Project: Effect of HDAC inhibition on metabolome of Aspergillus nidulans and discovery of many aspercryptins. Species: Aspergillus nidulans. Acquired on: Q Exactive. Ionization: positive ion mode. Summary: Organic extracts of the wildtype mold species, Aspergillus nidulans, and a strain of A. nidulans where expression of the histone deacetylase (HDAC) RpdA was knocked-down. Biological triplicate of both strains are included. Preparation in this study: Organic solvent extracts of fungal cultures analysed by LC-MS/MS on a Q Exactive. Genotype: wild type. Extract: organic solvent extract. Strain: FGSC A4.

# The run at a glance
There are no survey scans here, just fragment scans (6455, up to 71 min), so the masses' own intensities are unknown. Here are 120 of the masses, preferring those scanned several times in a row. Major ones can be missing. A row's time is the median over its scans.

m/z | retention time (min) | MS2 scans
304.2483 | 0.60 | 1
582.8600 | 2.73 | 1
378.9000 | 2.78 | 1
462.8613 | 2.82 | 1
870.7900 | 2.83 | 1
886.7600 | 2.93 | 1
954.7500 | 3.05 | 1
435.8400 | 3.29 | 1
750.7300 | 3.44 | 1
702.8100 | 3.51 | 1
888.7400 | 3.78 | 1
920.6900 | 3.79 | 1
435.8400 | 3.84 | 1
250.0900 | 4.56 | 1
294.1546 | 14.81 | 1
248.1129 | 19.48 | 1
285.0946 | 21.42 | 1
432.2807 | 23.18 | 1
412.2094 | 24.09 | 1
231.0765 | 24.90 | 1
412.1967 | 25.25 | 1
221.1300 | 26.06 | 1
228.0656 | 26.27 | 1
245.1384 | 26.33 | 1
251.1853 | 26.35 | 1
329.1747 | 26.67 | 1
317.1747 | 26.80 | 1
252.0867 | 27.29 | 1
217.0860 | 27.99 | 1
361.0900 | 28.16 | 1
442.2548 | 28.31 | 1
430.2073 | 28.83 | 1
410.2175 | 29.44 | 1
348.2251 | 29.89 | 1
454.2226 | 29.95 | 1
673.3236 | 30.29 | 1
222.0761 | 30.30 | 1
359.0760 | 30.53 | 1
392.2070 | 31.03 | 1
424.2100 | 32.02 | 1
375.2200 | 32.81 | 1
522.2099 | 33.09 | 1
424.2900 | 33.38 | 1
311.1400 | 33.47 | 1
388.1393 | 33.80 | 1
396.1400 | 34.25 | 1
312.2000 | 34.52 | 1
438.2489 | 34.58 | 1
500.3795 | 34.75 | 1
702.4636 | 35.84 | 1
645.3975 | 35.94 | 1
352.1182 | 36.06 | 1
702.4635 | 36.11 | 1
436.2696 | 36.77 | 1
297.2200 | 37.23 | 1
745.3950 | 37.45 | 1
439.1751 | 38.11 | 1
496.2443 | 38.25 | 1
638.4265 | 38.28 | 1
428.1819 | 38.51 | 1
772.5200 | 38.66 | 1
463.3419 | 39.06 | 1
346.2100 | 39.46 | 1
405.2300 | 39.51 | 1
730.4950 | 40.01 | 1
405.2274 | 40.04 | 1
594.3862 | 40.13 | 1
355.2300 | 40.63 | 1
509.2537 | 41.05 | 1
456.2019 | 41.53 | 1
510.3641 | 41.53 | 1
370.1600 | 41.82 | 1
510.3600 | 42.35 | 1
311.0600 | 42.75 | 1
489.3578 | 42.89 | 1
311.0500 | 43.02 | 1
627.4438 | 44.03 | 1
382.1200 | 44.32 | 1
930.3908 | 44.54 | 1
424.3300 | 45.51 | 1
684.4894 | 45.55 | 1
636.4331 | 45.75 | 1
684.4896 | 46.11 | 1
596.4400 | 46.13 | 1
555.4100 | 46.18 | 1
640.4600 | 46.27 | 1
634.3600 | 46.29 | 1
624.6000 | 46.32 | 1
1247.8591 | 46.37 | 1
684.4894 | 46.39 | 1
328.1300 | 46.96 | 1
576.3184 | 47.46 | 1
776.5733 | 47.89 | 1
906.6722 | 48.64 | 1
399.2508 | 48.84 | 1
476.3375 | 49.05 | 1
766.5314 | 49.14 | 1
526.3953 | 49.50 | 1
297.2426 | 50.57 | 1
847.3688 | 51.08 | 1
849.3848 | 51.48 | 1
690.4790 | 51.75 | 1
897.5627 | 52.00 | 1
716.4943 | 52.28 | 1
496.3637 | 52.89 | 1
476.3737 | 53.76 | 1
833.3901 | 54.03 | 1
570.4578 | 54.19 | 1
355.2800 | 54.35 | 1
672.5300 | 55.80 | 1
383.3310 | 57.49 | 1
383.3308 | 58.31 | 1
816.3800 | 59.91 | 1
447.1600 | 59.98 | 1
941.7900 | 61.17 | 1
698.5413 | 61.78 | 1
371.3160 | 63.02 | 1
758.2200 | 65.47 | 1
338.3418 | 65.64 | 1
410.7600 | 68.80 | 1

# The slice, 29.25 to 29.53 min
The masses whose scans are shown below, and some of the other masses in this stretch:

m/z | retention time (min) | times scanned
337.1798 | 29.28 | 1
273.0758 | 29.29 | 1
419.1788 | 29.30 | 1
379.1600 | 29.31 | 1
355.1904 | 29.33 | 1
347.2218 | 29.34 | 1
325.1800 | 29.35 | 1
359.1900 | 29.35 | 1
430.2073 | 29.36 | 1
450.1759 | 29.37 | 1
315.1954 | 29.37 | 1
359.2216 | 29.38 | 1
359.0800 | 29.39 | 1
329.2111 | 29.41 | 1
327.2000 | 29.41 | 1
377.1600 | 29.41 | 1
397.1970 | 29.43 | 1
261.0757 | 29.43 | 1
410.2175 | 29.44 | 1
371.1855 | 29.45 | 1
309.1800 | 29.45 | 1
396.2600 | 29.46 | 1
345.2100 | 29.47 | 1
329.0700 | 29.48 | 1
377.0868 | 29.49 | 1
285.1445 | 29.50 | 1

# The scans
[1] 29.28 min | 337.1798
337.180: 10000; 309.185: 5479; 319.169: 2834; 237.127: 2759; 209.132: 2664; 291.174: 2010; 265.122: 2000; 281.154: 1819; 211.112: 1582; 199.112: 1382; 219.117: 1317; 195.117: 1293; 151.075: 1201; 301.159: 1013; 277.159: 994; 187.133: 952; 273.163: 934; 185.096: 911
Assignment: Composition C22H25O3+; not identified further.

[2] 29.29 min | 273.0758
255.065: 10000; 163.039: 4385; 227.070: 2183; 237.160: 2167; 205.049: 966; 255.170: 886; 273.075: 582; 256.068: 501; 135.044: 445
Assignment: C15H13O5+; most likely C15H12O5 as [M+H]+. No structure assigned. Likely class: Benzofurans.
Chance of each structure for C15H12O5 [M+H]+:
  Isopestacin, Cc1cc(O)c2c(c1)C(c1c(O)cccc1O)OC2=O 19%
  Cc1cc(O)c2c(c1)C(=O)OC2c1c(O)cccc1O 15%
  1,6,10-trihydroxy-8-methyl-6H-benzo[c][1]benzoxepin-11-one, Cc1cc(O)c2c(c1)C(O)Oc1cccc(O)c1C2=O 5%
  2,3-bis(furan-2-ylmethylidene)-4-oxopentanoic acid, CC(=O)C(=Cc1ccco1)C(=Cc1ccco1)C(=O)O 3%
  something else 58%

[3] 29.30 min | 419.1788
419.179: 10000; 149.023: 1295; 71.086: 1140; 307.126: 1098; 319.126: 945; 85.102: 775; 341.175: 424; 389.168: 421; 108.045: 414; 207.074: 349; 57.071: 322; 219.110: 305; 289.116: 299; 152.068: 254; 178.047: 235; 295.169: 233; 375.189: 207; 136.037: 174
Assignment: Mass differences fit CH2O to 389.168, CO2 to 375.189. Small ions: 108.045 C6H6NO+, 85.102 C6H13+, 71.086 C5H11+, 57.071 C4H9+. Candidate ion formulas, none certain: C19H28N2NaO7+, score 0.15.

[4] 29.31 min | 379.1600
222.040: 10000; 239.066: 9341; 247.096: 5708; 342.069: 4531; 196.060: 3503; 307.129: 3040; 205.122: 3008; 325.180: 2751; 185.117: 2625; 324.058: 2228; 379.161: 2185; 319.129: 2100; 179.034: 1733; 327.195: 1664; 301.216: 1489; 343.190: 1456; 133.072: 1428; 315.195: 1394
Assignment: Reads as calcium adduct ion (CaC17H29N3O2S+).

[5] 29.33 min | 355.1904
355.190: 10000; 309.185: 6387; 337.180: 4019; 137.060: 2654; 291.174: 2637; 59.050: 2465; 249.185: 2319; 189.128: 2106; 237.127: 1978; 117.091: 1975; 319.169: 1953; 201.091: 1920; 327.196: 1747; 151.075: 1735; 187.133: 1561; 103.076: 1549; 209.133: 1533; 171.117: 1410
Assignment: Composition C22H27O4+; not identified further.

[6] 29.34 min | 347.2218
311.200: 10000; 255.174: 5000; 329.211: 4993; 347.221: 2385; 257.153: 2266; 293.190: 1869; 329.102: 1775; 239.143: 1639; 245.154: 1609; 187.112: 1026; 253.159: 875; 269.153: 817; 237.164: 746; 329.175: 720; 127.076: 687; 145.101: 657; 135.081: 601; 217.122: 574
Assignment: C21H31O4+; most likely C21H30O4 as [M+H]+. No structure assigned.
Chance of each structure for C21H30O4 [M+H]+:
  13,14-dehydro-15-cyclohexyl Carbaprostacyclin, O=C(O)CCCC=C1CC2CC(O)C(C#CC3(O)CCCCC3)C2C1 15%
  CC#CCCC(O)C=CC1C(O)CC2CC(=CCCCC(=O)O)CC21 9%
  CC#CCC(C)C(O)C=CC1CCC(=O)C1CC=CCCCC(=O)O 6%
  something else 70%

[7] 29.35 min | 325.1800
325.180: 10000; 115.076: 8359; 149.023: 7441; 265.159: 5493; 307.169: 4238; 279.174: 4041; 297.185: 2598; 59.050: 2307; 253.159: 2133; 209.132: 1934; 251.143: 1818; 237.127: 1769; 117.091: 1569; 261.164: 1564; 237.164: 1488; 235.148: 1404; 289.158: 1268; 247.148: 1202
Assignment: Composition C21H25O3+; not identified further.

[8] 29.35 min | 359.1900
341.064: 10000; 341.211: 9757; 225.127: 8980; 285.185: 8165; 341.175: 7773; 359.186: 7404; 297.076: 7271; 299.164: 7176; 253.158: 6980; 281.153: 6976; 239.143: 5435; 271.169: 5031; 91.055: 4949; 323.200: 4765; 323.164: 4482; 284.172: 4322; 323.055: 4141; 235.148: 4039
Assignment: Small ions: 91.055 C7H7+. Possible markers: 91.055 (benzyl or tropylium).

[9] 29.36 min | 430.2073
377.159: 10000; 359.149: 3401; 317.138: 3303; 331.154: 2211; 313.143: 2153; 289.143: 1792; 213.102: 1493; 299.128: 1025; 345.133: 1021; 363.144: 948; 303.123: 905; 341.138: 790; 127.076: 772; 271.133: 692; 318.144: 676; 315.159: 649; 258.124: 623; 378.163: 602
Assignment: C20H32NO9+; most likely C20H28O9 as [M+NH4]+. No structure assigned.

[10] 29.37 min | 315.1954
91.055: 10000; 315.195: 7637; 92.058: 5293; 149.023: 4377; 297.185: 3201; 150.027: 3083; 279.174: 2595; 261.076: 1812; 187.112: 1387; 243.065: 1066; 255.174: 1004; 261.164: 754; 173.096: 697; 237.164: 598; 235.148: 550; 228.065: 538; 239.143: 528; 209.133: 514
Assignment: Composition C20H27O3+; not identified further.

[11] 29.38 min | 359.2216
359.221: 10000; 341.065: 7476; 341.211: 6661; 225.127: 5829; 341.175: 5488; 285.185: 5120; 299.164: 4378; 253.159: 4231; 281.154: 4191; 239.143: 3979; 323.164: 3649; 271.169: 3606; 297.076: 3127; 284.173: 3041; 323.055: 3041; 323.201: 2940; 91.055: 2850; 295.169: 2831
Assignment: Mass differences fit H2O to 341.211, 2 H2O to 323.201. Composition C22H31O4+; not identified further.

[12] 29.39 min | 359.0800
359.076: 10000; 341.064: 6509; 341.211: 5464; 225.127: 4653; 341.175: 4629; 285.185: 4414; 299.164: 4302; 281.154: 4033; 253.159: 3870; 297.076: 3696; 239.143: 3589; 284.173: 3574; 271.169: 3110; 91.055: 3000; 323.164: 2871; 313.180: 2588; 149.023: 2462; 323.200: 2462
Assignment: Reads as calcium adduct ion (CaC14H22NO5Cl+).

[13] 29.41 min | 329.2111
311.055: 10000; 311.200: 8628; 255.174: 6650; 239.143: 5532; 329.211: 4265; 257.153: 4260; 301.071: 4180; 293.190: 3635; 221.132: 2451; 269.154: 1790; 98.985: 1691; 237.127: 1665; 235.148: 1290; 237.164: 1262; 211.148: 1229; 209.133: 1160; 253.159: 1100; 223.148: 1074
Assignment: Mass differences fit H2O to 311.200, 2 H2O to 293.190. Composition C21H29O3+; not identified further.

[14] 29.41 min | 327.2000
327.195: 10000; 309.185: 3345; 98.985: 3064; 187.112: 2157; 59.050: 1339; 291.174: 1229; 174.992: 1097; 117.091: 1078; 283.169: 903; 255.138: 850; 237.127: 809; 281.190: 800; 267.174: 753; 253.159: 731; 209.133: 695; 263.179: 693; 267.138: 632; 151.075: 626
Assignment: Small ions: 117.091 C6H13O2+, 59.050 C3H7O+.

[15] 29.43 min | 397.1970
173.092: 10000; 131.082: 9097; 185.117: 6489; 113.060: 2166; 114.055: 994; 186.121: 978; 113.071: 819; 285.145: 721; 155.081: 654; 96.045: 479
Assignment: Small ions: 173.092 C7H13N2O3+, 131.082 C5H11N2O2+, 114.055 C5H8NO2+, 113.071 C5H9N2O+, 113.060 C6H9O2+. Candidate ion formulas, none certain: C19H29N2O7+, score 0.54.

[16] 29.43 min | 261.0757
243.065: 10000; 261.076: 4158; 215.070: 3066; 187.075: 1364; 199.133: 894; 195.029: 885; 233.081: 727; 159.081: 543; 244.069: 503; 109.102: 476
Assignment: Composition C14H13O5+; not identified further. Likely class: Benzodioxins.

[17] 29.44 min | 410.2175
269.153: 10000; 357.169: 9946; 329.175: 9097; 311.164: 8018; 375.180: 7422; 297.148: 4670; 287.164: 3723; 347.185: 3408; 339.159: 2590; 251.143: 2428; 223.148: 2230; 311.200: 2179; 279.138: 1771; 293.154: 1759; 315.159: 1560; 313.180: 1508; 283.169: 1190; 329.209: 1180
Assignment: C21H32NO7+; most likely C21H28O7 as [M+NH4]+. No structure assigned.

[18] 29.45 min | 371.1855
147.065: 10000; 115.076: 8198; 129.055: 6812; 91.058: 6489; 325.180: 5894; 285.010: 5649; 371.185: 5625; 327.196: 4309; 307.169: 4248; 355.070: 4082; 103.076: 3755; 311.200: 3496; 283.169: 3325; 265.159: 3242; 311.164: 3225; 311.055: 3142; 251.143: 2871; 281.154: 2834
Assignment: Composition C22H27O5+; not identified further.

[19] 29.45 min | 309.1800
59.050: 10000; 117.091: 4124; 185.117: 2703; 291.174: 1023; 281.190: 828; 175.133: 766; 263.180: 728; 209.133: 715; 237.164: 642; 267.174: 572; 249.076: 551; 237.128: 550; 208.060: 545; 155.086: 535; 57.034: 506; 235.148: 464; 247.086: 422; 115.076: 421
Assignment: Small ions: 117.091 C6H13O2+, 59.050 C3H7O+, 57.034 C3H5O+. Candidate ion formulas, none certain: C16H25N2O4+, score 0.14.

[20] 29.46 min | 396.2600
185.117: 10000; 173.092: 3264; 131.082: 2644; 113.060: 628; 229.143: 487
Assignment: Small ions: 173.092 C7H13N2O3+, 131.082 C5H11N2O2+, 113.060 C6H9O2+. Candidate ion formulas, none certain: C19H34N5O4+, score 0.09.

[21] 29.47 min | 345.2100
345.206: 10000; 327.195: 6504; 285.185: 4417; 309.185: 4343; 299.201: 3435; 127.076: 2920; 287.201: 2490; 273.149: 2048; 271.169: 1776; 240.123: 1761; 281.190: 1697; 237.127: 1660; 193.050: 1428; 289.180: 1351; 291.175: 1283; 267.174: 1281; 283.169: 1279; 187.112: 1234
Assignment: Reads as calcium adduct ion (CaC17H36NOCl+).

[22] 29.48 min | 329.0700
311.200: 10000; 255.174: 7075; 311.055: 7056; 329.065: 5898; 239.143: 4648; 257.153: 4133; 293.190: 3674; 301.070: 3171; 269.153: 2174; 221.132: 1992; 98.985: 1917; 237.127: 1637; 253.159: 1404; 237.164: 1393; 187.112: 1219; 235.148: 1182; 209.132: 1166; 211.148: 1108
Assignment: No annotation.

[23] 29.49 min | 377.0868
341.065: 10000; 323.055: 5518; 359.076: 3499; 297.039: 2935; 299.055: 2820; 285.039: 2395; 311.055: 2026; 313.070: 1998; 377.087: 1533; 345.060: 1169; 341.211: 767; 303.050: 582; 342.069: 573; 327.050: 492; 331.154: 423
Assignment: C18H17O9+; most likely C18H16O9 as [M+H]+. No structure assigned.
Chance of each structure for C18H16O9 [M+H]+:
  O=C1c2cc(O)cc(O)c2C(=O)c2c1cc(O)c(C(CO)C(O)CO)c2O (in silico) 14%
  something else 86%

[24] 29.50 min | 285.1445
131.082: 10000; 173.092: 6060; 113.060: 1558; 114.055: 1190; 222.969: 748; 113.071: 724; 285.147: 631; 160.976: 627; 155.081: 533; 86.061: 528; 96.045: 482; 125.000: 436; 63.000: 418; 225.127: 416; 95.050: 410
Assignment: Ion formula probably C13H21N2O5+.

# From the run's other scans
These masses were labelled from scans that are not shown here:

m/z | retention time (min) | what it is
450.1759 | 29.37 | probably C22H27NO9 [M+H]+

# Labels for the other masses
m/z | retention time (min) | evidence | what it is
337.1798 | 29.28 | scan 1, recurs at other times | C22H25O3+ (perhaps background, or a peak's tail)
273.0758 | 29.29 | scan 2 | probably C15H12O5 [M+H]+
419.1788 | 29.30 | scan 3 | unknown
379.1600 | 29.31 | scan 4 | probably a calcium adduct ion
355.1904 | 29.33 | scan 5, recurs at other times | C22H27O4+ (perhaps background, or a peak's tail)
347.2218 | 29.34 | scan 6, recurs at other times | probably C21H30O4 [M+H]+ (perhaps background, or a peak's tail)
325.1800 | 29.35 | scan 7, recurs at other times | C21H25O3+ (perhaps background, or a peak's tail)
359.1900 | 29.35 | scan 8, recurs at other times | unknown (perhaps background, or a peak's tail)
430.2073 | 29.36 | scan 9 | probably C20H28O9 [M+NH4]+
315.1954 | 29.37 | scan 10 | C20H27O3+
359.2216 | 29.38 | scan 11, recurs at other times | C22H31O4+ (perhaps background, or a peak's tail)
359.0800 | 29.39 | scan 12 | probably a calcium adduct ion
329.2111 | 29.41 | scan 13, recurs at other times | C21H29O3+ (perhaps background, or a peak's tail)
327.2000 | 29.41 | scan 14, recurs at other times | unknown (perhaps background, or a peak's tail)
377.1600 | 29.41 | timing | probably [M+H-2H2O]+ of the molecule that gives 430.2073 (C20H28O9)
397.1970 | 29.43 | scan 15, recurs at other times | unknown (perhaps background, or a peak's tail)
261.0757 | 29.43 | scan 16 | C14H13O5+
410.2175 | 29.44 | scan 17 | probably C21H28O7 [M+NH4]+
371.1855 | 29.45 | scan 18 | C22H27O5+
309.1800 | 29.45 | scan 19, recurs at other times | unknown (perhaps background, or a peak's tail)
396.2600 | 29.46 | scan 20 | unknown
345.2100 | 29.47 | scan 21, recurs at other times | probably a calcium adduct ion (perhaps background, or a peak's tail)
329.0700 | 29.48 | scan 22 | unknown
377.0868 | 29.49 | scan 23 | probably C18H16O9 [M+H]+
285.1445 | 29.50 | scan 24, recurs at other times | tentatively C13H21N2O5+ (perhaps background, or a peak's tail)

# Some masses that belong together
- At 29.36 min, 2 masses probably come from one molecule, C20H28O9: 430.2073 [M+NH4]+ and 377.1600 [M+H-2H2O]+.